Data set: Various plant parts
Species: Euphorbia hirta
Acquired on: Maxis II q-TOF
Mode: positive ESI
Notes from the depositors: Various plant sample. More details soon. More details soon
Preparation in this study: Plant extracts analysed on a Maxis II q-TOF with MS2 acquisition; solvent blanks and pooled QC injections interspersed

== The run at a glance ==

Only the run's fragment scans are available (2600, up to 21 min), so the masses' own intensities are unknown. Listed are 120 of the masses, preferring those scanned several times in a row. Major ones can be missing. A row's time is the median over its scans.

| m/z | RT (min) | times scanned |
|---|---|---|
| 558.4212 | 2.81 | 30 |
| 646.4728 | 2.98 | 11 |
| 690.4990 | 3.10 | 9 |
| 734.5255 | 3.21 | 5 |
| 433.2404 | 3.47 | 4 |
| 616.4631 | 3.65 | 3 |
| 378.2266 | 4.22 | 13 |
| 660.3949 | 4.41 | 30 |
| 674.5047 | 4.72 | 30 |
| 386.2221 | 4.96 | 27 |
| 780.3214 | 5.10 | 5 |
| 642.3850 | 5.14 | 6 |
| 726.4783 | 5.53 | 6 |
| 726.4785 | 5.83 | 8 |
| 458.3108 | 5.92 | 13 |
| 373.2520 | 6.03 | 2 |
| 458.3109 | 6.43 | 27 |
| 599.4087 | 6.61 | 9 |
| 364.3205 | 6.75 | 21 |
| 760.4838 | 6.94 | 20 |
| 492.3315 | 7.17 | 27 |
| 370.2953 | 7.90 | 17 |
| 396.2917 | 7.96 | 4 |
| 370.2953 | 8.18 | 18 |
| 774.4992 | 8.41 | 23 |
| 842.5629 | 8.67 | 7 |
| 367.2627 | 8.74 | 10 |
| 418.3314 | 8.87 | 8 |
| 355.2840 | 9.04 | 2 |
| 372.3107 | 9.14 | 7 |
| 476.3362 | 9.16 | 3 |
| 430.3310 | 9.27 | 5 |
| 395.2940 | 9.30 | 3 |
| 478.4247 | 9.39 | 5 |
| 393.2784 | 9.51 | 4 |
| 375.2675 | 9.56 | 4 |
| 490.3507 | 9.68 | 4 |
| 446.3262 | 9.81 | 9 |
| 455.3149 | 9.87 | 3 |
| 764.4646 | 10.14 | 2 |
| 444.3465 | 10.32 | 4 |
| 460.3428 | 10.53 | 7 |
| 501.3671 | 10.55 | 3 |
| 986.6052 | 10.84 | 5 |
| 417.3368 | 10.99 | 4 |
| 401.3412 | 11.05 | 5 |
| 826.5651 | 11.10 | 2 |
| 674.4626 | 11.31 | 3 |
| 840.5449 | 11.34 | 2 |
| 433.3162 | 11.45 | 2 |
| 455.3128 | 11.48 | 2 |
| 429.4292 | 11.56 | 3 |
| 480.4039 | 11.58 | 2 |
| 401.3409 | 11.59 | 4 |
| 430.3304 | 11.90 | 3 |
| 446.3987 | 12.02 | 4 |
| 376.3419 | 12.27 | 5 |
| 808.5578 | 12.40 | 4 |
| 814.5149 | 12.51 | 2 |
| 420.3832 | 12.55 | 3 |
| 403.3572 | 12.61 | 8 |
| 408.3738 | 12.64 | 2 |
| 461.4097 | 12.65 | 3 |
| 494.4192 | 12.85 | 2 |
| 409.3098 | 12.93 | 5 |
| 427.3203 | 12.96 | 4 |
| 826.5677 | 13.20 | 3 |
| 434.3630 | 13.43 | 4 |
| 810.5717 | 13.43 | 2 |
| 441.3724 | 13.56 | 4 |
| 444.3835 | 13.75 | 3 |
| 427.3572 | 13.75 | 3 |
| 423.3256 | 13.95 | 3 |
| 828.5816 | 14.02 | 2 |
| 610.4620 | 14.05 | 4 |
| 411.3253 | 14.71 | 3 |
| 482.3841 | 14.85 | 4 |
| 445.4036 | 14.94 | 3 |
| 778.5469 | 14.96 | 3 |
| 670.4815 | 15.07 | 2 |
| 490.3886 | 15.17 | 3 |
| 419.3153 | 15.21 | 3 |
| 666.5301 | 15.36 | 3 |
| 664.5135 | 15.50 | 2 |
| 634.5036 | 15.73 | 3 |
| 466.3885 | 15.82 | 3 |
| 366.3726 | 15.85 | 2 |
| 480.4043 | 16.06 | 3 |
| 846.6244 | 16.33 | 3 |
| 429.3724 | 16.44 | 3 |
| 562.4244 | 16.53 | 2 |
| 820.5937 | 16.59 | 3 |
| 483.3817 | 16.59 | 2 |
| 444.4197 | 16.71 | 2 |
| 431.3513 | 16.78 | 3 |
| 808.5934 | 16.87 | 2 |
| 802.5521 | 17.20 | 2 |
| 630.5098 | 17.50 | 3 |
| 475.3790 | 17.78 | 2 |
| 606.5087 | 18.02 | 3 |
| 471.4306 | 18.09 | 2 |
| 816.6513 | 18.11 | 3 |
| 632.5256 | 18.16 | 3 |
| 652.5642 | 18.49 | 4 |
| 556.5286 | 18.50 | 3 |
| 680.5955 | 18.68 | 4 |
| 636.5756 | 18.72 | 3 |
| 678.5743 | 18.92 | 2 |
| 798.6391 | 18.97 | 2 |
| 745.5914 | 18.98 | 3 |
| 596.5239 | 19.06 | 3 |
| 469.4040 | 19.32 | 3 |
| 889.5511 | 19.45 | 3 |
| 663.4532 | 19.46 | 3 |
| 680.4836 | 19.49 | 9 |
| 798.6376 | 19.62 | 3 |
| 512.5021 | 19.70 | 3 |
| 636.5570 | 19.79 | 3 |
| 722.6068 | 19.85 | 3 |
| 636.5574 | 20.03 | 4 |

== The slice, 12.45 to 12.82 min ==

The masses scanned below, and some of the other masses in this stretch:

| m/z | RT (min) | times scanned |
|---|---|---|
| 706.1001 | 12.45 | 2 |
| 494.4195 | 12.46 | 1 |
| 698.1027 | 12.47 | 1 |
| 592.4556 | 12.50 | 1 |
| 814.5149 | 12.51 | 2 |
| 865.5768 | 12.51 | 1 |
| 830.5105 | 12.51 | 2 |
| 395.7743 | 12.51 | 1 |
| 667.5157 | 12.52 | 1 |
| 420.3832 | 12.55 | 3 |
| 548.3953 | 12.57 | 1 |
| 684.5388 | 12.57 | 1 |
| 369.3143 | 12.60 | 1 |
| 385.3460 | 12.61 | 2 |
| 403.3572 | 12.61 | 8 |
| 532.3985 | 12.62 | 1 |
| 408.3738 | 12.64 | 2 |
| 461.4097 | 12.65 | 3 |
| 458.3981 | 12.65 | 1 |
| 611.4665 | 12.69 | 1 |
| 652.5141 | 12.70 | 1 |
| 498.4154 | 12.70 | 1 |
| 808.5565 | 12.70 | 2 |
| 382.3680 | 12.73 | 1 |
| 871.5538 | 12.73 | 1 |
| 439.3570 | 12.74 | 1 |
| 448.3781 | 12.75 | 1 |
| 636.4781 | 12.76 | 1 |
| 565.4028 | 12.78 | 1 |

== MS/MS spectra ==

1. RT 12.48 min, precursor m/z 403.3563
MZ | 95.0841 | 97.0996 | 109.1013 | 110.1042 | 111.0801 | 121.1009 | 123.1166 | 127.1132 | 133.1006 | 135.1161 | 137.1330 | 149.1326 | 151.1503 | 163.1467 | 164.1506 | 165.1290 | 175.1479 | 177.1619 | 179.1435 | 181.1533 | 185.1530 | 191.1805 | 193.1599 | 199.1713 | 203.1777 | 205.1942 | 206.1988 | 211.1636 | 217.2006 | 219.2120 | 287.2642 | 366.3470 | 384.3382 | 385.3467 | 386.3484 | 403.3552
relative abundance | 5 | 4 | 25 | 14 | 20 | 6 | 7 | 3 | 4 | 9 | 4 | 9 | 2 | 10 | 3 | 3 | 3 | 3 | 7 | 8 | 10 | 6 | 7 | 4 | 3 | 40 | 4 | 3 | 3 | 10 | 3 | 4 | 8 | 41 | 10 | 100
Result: Likely formula C27H46O2 ([M+H]+, ion C27H47O2+).
Annotated peaks:
- 109.1013 C8H13+
- 111.0801 C7H11O+
- 137.1330 C10H17+
- 175.1479 C13H19+
- 179.1435 C12H19O+
- 185.1530 C11H21O2+
- 205.1942 C15H25+
- 384.3382 C27H44O+•
- 385.3467 C27H45O+ (H2O lost)
- 403.3552 C27H47O2+ precursor

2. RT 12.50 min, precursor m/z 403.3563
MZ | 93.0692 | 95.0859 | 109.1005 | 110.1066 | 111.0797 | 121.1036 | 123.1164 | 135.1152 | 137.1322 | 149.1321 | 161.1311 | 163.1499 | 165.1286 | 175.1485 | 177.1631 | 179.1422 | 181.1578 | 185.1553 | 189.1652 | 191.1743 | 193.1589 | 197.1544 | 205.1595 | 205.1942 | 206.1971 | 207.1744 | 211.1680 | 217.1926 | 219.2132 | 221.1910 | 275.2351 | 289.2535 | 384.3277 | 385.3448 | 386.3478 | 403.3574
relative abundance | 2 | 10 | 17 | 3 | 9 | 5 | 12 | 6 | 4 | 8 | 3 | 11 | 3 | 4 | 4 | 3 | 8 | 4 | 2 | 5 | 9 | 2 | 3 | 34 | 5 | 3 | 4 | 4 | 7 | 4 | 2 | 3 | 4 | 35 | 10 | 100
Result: Likely formula C27H46O2 ([M+H]+, ion C27H47O2+).
Annotated peaks:
- 93.0692 C7H9+
- 95.0859 C7H11+
- 109.1005 C8H13+
- 111.0797 C7H11O+
- 137.1322 C10H17+
- 175.1485 C13H19+
- 177.1631 C13H21+
- 179.1422 C12H19O+
- 181.1578 C12H21O+
- 193.1589 C13H21O+
- 205.1942 C15H25+
- 207.1744 C14H23O+
- 211.1680 C13H23O2+
- 275.2351 C19H31O+
- 385.3448 C27H45O+ (H2O lost)
- 403.3574 C27H47O2+ precursor

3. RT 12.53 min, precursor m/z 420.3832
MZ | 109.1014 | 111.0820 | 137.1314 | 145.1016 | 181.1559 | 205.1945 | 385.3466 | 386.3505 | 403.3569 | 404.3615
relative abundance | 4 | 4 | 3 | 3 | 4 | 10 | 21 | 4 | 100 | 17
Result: Appears at about the same time as scan 1, and together they fit one molecule, C27H46O2, as [M+H]+ there and [M+NH4]+ here. That would make the ion C27H50NO2+.
Annotated peaks:
- 205.1945 C15H25+
- 385.3466 C27H45O+ (H2O + NH3 lost)
- 403.3569 C27H47O2+ (NH3 lost)

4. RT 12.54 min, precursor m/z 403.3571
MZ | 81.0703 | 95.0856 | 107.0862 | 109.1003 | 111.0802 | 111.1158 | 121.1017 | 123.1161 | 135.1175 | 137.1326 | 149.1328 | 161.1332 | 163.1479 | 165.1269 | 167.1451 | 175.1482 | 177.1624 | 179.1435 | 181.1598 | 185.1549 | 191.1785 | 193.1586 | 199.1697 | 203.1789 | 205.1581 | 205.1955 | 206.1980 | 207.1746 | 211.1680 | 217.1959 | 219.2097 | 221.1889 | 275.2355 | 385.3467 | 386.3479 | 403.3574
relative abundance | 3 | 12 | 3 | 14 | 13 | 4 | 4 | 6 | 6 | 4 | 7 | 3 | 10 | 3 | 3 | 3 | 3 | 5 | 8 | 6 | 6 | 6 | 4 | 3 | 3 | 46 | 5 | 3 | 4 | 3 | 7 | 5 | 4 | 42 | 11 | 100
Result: Likely formula C27H46O2 ([M+H]+, ion C27H47O2+).
Annotated peaks:
- 81.0703 C6H9+
- 95.0856 C7H11+
- 107.0862 C8H11+
- 109.1003 C8H13+
- 111.0802 C7H11O+
- 111.1158 C8H15+
- 137.1326 C10H17+
- 163.1479 C12H19+
- 165.1269 C11H17O+
- 175.1482 C13H19+
- 177.1624 C13H21+
- 179.1435 C12H19O+
- 191.1785 C14H23+
- 193.1586 C13H21O+
- 199.1697 C12H23O2+
- 203.1789 C15H23+
- 205.1581 C14H21O+
- 205.1955 C15H25+
- 207.1746 C14H23O+
- 211.1680 C13H23O2+
- 219.2097 C16H27+
- 221.1889 C15H25O+
- 275.2355 C19H31O+
- 385.3467 C27H45O+ (H2O lost)
- 403.3574 C27H47O2+ precursor

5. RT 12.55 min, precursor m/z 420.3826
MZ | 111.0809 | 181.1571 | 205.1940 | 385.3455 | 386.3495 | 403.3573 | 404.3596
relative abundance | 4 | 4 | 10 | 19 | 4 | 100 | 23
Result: Comes out with scan 1, and together they fit one molecule, C27H46O2, as [M+H]+ there and [M+NH4]+ here. That would make the ion C27H50NO2+.
Annotated peaks:
- 205.1940 C15H25+
- 385.3455 C27H45O+ (H2O + NH3 lost)
- 403.3573 C27H47O2+ (NH3 lost)

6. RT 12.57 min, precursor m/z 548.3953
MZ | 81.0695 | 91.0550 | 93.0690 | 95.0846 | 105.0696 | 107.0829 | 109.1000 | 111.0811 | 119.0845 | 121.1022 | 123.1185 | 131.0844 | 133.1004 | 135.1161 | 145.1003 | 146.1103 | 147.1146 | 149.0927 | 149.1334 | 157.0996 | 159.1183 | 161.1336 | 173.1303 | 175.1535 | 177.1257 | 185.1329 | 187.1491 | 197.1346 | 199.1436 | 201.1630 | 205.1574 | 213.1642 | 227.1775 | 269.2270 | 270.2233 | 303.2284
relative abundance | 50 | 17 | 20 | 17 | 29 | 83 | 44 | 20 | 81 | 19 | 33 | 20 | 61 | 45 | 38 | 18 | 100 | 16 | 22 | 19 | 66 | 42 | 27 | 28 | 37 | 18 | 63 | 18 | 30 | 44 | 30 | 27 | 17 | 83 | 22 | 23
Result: By mass alone: 145.1003 C11H13+, 105.0696 C8H9+, 93.0690 C7H9+, 81.0695 C6H9+.

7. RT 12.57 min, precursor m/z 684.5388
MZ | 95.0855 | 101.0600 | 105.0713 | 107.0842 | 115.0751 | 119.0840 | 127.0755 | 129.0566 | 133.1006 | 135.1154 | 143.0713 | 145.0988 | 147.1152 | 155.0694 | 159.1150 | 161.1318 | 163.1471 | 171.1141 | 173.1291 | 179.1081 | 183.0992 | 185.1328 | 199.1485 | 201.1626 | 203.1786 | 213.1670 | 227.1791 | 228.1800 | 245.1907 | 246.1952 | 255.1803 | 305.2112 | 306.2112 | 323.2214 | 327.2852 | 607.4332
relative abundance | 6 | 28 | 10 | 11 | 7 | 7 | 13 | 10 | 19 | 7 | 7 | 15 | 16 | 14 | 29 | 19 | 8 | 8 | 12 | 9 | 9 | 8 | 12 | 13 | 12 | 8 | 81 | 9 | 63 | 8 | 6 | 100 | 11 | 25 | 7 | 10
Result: By mass alone: 163.1471 C12H19+, 127.0755 C7H11O2+, 115.0751 C6H11O2+, 101.0600 C5H9O2+, 95.0855 C7H11+.

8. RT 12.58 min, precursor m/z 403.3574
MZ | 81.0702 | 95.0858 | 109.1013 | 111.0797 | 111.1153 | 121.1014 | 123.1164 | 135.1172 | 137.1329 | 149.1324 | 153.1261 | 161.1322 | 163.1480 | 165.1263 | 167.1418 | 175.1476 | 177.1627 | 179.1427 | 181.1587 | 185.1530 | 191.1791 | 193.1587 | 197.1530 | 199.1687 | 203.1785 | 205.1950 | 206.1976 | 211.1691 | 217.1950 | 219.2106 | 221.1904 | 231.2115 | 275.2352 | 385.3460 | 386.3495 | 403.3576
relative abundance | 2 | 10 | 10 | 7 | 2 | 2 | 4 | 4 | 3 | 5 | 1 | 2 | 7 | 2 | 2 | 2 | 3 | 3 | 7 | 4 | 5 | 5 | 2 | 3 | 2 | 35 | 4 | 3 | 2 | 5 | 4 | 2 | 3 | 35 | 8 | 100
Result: Composition C27H47O2+; not identified further.
Annotated peaks:
- 81.0702 C6H9+
- 95.0858 C7H11+
- 109.1013 C8H13+
- 111.0797 C7H11O+
- 137.1329 C10H17+
- 153.1261 C10H17O+
- 163.1480 C12H19+
- 165.1263 C11H17O+
- 167.1418 C11H19O+
- 175.1476 C13H19+
- 177.1627 C13H21+
- 179.1427 C12H19O+
- 181.1587 C12H21O+
- 185.1530 C11H21O2+
- 191.1791 C14H23+
- 193.1587 C13H21O+
- 197.1530 C12H21O2+
- 199.1687 C12H23O2+
- 203.1785 C15H23+
- 205.1950 C15H25+
- 211.1691 C13H23O2+
- 217.1950 C16H25+
- 219.2106 C16H27+
- 221.1904 C15H25O+
- 275.2352 C19H31O+
- 385.3460 C27H45O+ (H2O lost)
- 403.3576 C27H47O2+ precursor

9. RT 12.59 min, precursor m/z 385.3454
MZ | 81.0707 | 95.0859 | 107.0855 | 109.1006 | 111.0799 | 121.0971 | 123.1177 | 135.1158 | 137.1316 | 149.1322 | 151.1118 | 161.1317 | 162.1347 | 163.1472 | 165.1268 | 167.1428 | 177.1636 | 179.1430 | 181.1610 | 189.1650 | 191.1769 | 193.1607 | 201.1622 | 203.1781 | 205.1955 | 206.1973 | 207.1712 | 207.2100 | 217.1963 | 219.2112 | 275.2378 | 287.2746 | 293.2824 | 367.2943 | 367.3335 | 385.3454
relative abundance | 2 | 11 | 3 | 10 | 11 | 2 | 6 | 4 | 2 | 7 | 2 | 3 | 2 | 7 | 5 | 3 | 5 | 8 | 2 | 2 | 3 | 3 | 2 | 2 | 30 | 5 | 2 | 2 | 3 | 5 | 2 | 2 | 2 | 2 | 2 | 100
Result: Appears at about the same time as scan 1, and together they fit one molecule, C27H46O2, as [M+H]+ there and [M+H-H2O]+ here. So this ion is probably C27H45O+.
Annotated peaks:
- 95.0859 C7H11+
- 107.0855 C8H11+
- 109.1006 C8H13+
- 111.0799 C7H11O+
- 137.1316 C10H17+
- 151.1118 C10H15O+
- 163.1472 C12H19+
- 165.1268 C11H17O+
- 167.1428 C11H19O+
- 177.1636 C13H21+
- 179.1430 C12H19O+
- 203.1781 C15H23+
- 205.1955 C15H25+
- 207.2100 C15H27+
- 293.2824 C20H37O+ (C7H8 lost)
- 367.3335 C27H43+ (H2O lost)
- 385.3454 C27H45O+ precursor

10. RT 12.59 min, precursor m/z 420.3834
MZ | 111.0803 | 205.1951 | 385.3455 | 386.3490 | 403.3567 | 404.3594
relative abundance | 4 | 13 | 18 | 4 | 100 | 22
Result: Appears at about the same time as scan 1, and together they fit one molecule, C27H46O2, as [M+H]+ there and [M+NH4]+ here. The ion is then C27H50NO2+.
Annotated peaks:
- 205.1951 C15H25+
- 385.3455 C27H45O+ (H2O + NH3 lost)
- 403.3567 C27H47O2+ (NH3 lost)

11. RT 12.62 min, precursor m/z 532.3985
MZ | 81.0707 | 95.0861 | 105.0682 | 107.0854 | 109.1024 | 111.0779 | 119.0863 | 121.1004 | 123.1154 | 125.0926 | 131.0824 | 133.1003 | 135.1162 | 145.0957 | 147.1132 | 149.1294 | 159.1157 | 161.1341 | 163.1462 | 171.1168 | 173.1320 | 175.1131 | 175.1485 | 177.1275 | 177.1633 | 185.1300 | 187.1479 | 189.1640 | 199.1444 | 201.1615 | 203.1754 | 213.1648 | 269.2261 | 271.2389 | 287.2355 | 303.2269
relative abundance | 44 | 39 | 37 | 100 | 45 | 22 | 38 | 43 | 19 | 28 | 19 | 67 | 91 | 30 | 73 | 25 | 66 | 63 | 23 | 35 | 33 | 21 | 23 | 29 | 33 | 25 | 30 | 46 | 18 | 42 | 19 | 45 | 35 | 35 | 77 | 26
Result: Likely formula C32H50O5 ([M+NH4]+, ion C32H54NO5+).
Annotated peaks:
- 95.0861 C7H11+
- 107.0854 C8H11+
- 159.1157 C12H15+
- 171.1168 C13H15+
- 173.1320 C13H17+
- 175.1485 C13H19+
- 177.1275 C12H17O+
- 177.1633 C13H21+
- 187.1479 C14H19+
- 189.1640 C14H21+
- 269.2261 C20H29+
- 287.2355 C20H31O+

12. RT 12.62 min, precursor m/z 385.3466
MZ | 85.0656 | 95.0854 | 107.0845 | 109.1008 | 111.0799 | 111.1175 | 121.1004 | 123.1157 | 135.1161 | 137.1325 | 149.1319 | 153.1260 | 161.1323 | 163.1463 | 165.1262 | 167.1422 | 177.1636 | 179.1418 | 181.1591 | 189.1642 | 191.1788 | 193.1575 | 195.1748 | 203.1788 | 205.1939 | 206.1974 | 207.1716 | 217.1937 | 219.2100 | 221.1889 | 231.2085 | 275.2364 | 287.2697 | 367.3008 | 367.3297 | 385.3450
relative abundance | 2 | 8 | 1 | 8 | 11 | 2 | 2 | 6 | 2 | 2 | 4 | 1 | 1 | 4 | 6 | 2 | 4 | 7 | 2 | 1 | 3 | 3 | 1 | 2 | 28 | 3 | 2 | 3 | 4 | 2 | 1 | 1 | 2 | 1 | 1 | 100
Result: Comes out with scan 1, and together they fit one molecule, C27H46O2, as [M+H]+ there and [M+H-H2O]+ here. The ion is then C27H45O+.
Annotated peaks:
- 95.0854 C7H11+
- 107.0845 C8H11+
- 109.1008 C8H13+
- 111.0799 C7H11O+
- 111.1175 C8H15+
- 137.1325 C10H17+
- 165.1262 C11H17O+
- 167.1422 C11H19O+
- 177.1636 C13H21+
- 179.1418 C12H19O+
- 181.1591 C12H21O+
- 191.1788 C14H23+
- 193.1575 C13H21O+
- 195.1748 C13H23O+
- 203.1788 C15H23+
- 205.1939 C15H25+
- 217.1937 C16H25+
- 219.2100 C16H27+
- 221.1889 C15H25O+
- 275.2364 C19H31O+
- 385.3450 C27H45O+ precursor

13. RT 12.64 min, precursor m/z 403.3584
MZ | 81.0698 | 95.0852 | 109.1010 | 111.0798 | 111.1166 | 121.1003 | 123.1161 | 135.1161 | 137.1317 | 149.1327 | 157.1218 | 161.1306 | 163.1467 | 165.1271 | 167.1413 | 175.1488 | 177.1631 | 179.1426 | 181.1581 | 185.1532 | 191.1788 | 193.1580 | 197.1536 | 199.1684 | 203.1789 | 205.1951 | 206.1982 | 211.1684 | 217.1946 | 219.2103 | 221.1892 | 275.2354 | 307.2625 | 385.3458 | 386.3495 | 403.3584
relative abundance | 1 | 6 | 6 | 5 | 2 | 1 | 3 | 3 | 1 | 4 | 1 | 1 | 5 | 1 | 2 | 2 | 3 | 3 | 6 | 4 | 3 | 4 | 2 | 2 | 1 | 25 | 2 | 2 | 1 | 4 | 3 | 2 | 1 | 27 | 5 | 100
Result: Likely formula C27H46O2 ([M+H]+, ion C27H47O2+).
Annotated peaks:
- 81.0698 C6H9+
- 95.0852 C7H11+
- 109.1010 C8H13+
- 111.0798 C7H11O+
- 111.1166 C8H15+
- 137.1317 C10H17+
- 157.1218 C9H17O2+
- 163.1467 C12H19+
- 165.1271 C11H17O+
- 177.1631 C13H21+
- 179.1426 C12H19O+
- 181.1581 C12H21O+
- 185.1532 C11H21O2+
- 191.1788 C14H23+
- 193.1580 C13H21O+
- 197.1536 C12H21O2+
- 199.1684 C12H23O2+
- 203.1789 C15H23+
- 205.1951 C15H25+
- 211.1684 C13H23O2+
- 217.1946 C16H25+
- 219.2103 C16H27+
- 221.1892 C15H25O+
- 275.2354 C19H31O+
- 385.3458 C27H45O+ (H2O lost)
- 403.3584 C27H47O2+ precursor

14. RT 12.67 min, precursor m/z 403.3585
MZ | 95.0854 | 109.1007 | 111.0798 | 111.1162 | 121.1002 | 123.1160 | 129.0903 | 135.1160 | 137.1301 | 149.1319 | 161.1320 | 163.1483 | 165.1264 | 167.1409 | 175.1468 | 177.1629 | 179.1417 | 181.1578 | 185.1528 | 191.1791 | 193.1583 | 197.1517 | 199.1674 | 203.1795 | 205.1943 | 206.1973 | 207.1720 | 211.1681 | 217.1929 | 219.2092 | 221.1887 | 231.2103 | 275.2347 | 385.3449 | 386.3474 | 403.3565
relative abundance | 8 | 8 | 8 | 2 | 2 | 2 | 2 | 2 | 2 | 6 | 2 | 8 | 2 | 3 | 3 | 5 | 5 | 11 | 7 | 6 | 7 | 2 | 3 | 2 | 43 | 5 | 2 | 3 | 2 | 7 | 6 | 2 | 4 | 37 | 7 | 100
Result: Likely formula C27H46O2 ([M+H]+, ion C27H47O2+).
Annotated peaks:
- 95.0854 C7H11+
- 109.1007 C8H13+
- 111.0798 C7H11O+
- 111.1162 C8H15+
- 129.0903 C7H13O2+
- 163.1483 C12H19+
- 165.1264 C11H17O+
- 175.1468 C13H19+
- 177.1629 C13H21+
- 179.1417 C12H19O+
- 181.1578 C12H21O+
- 185.1528 C11H21O2+
- 191.1791 C14H23+
- 193.1583 C13H21O+
- 203.1795 C15H23+
- 205.1943 C15H25+
- 211.1681 C13H23O2+
- 221.1887 C15H25O+
- 231.2103 C17H27+
- 385.3449 C27H45O+ (H2O lost)
- 403.3565 C27H47O2+ precursor

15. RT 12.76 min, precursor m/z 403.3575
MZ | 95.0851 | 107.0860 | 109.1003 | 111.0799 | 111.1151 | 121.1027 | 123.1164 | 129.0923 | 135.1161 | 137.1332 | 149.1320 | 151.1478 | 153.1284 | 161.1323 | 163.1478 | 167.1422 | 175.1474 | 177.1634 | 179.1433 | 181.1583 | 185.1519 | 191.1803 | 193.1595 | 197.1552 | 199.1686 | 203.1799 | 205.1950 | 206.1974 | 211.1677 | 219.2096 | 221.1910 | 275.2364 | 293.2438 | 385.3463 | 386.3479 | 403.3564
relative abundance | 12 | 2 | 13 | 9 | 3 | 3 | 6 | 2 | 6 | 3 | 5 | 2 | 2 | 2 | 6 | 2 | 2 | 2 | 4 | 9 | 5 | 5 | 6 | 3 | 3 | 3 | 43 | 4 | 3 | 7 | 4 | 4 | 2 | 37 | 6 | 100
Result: Composition C27H47O2+; not identified further.
Annotated peaks:
- 95.0851 C7H11+
- 107.0860 C8H11+
- 109.1003 C8H13+
- 111.0799 C7H11O+
- 151.1478 C11H19+
- 163.1478 C12H19+
- 167.1422 C11H19O+
- 175.1474 C13H19+
- 177.1634 C13H21+
- 179.1433 C12H19O+
- 181.1583 C12H21O+
- 199.1686 C12H23O2+
- 205.1950 C15H25+
- 219.2096 C16H27+
- 275.2364 C19H31O+
- 385.3463 C27H45O+ (H2O lost)
- 403.3564 C27H47O2+ precursor

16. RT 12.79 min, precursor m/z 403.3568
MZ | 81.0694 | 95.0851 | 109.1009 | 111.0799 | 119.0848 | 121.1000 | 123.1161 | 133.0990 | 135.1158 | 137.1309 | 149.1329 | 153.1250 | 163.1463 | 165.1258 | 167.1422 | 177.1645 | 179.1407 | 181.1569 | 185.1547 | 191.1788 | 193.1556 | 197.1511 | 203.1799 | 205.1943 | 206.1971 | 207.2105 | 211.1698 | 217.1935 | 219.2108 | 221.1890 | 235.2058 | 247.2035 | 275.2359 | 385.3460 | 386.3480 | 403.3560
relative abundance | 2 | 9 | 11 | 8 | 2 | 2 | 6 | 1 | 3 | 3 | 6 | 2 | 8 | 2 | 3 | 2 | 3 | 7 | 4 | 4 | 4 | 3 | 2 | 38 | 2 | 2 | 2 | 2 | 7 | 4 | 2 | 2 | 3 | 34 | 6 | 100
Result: Composition C27H47O2+; not identified further.
Annotated peaks:
- 81.0694 C6H9+
- 95.0851 C7H11+
- 109.1009 C8H13+
- 111.0799 C7H11O+
- 119.0848 C9H11+
- 167.1422 C11H19O+
- 191.1788 C14H23+
- 203.1799 C15H23+
- 205.1943 C15H25+
- 207.2105 C15H27+
- 219.2108 C16H27+
- 221.1890 C15H25O+
- 235.2058 C16H27O+
- 275.2359 C19H31O+
- 385.3460 C27H45O+ (H2O lost)
- 403.3560 C27H47O2+ precursor

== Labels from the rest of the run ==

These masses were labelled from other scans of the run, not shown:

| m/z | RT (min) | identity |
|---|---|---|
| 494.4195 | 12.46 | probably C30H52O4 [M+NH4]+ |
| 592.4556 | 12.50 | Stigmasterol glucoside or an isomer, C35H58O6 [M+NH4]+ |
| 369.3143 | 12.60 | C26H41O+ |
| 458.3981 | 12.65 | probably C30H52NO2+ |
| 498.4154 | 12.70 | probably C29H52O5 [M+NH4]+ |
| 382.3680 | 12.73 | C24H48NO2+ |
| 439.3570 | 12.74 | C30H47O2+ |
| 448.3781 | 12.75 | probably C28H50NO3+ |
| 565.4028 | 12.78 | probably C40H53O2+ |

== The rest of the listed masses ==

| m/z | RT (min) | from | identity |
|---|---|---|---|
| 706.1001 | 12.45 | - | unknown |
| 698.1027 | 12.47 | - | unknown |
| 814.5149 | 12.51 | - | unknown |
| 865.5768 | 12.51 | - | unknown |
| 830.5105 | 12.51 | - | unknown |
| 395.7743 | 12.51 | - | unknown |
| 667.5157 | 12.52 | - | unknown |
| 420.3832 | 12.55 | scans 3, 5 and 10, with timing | probably [M+NH4]+ of the molecule that gives 403.3572 (C27H46O2) |
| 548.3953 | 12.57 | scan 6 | unknown |
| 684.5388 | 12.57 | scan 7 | unknown |
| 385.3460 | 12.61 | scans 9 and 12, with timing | probably [M+H-H2O]+ of the molecule that gives 403.3572 (C27H46O2) |
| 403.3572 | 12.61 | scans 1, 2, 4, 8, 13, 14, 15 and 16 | probably C27H46O2 [M+H]+ |
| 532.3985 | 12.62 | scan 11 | probably C32H50O5 [M+NH4]+ |
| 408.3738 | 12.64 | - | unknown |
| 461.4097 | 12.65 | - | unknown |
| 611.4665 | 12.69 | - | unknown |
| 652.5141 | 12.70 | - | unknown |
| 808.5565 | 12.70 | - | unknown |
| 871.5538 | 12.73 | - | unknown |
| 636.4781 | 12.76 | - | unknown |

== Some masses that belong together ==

- At 12.61 min, 3 masses probably come from one molecule, C27H46O2: 403.3572 [M+H]+, 420.3832 [M+NH4]+ and 385.3460 [M+H-H2O]+.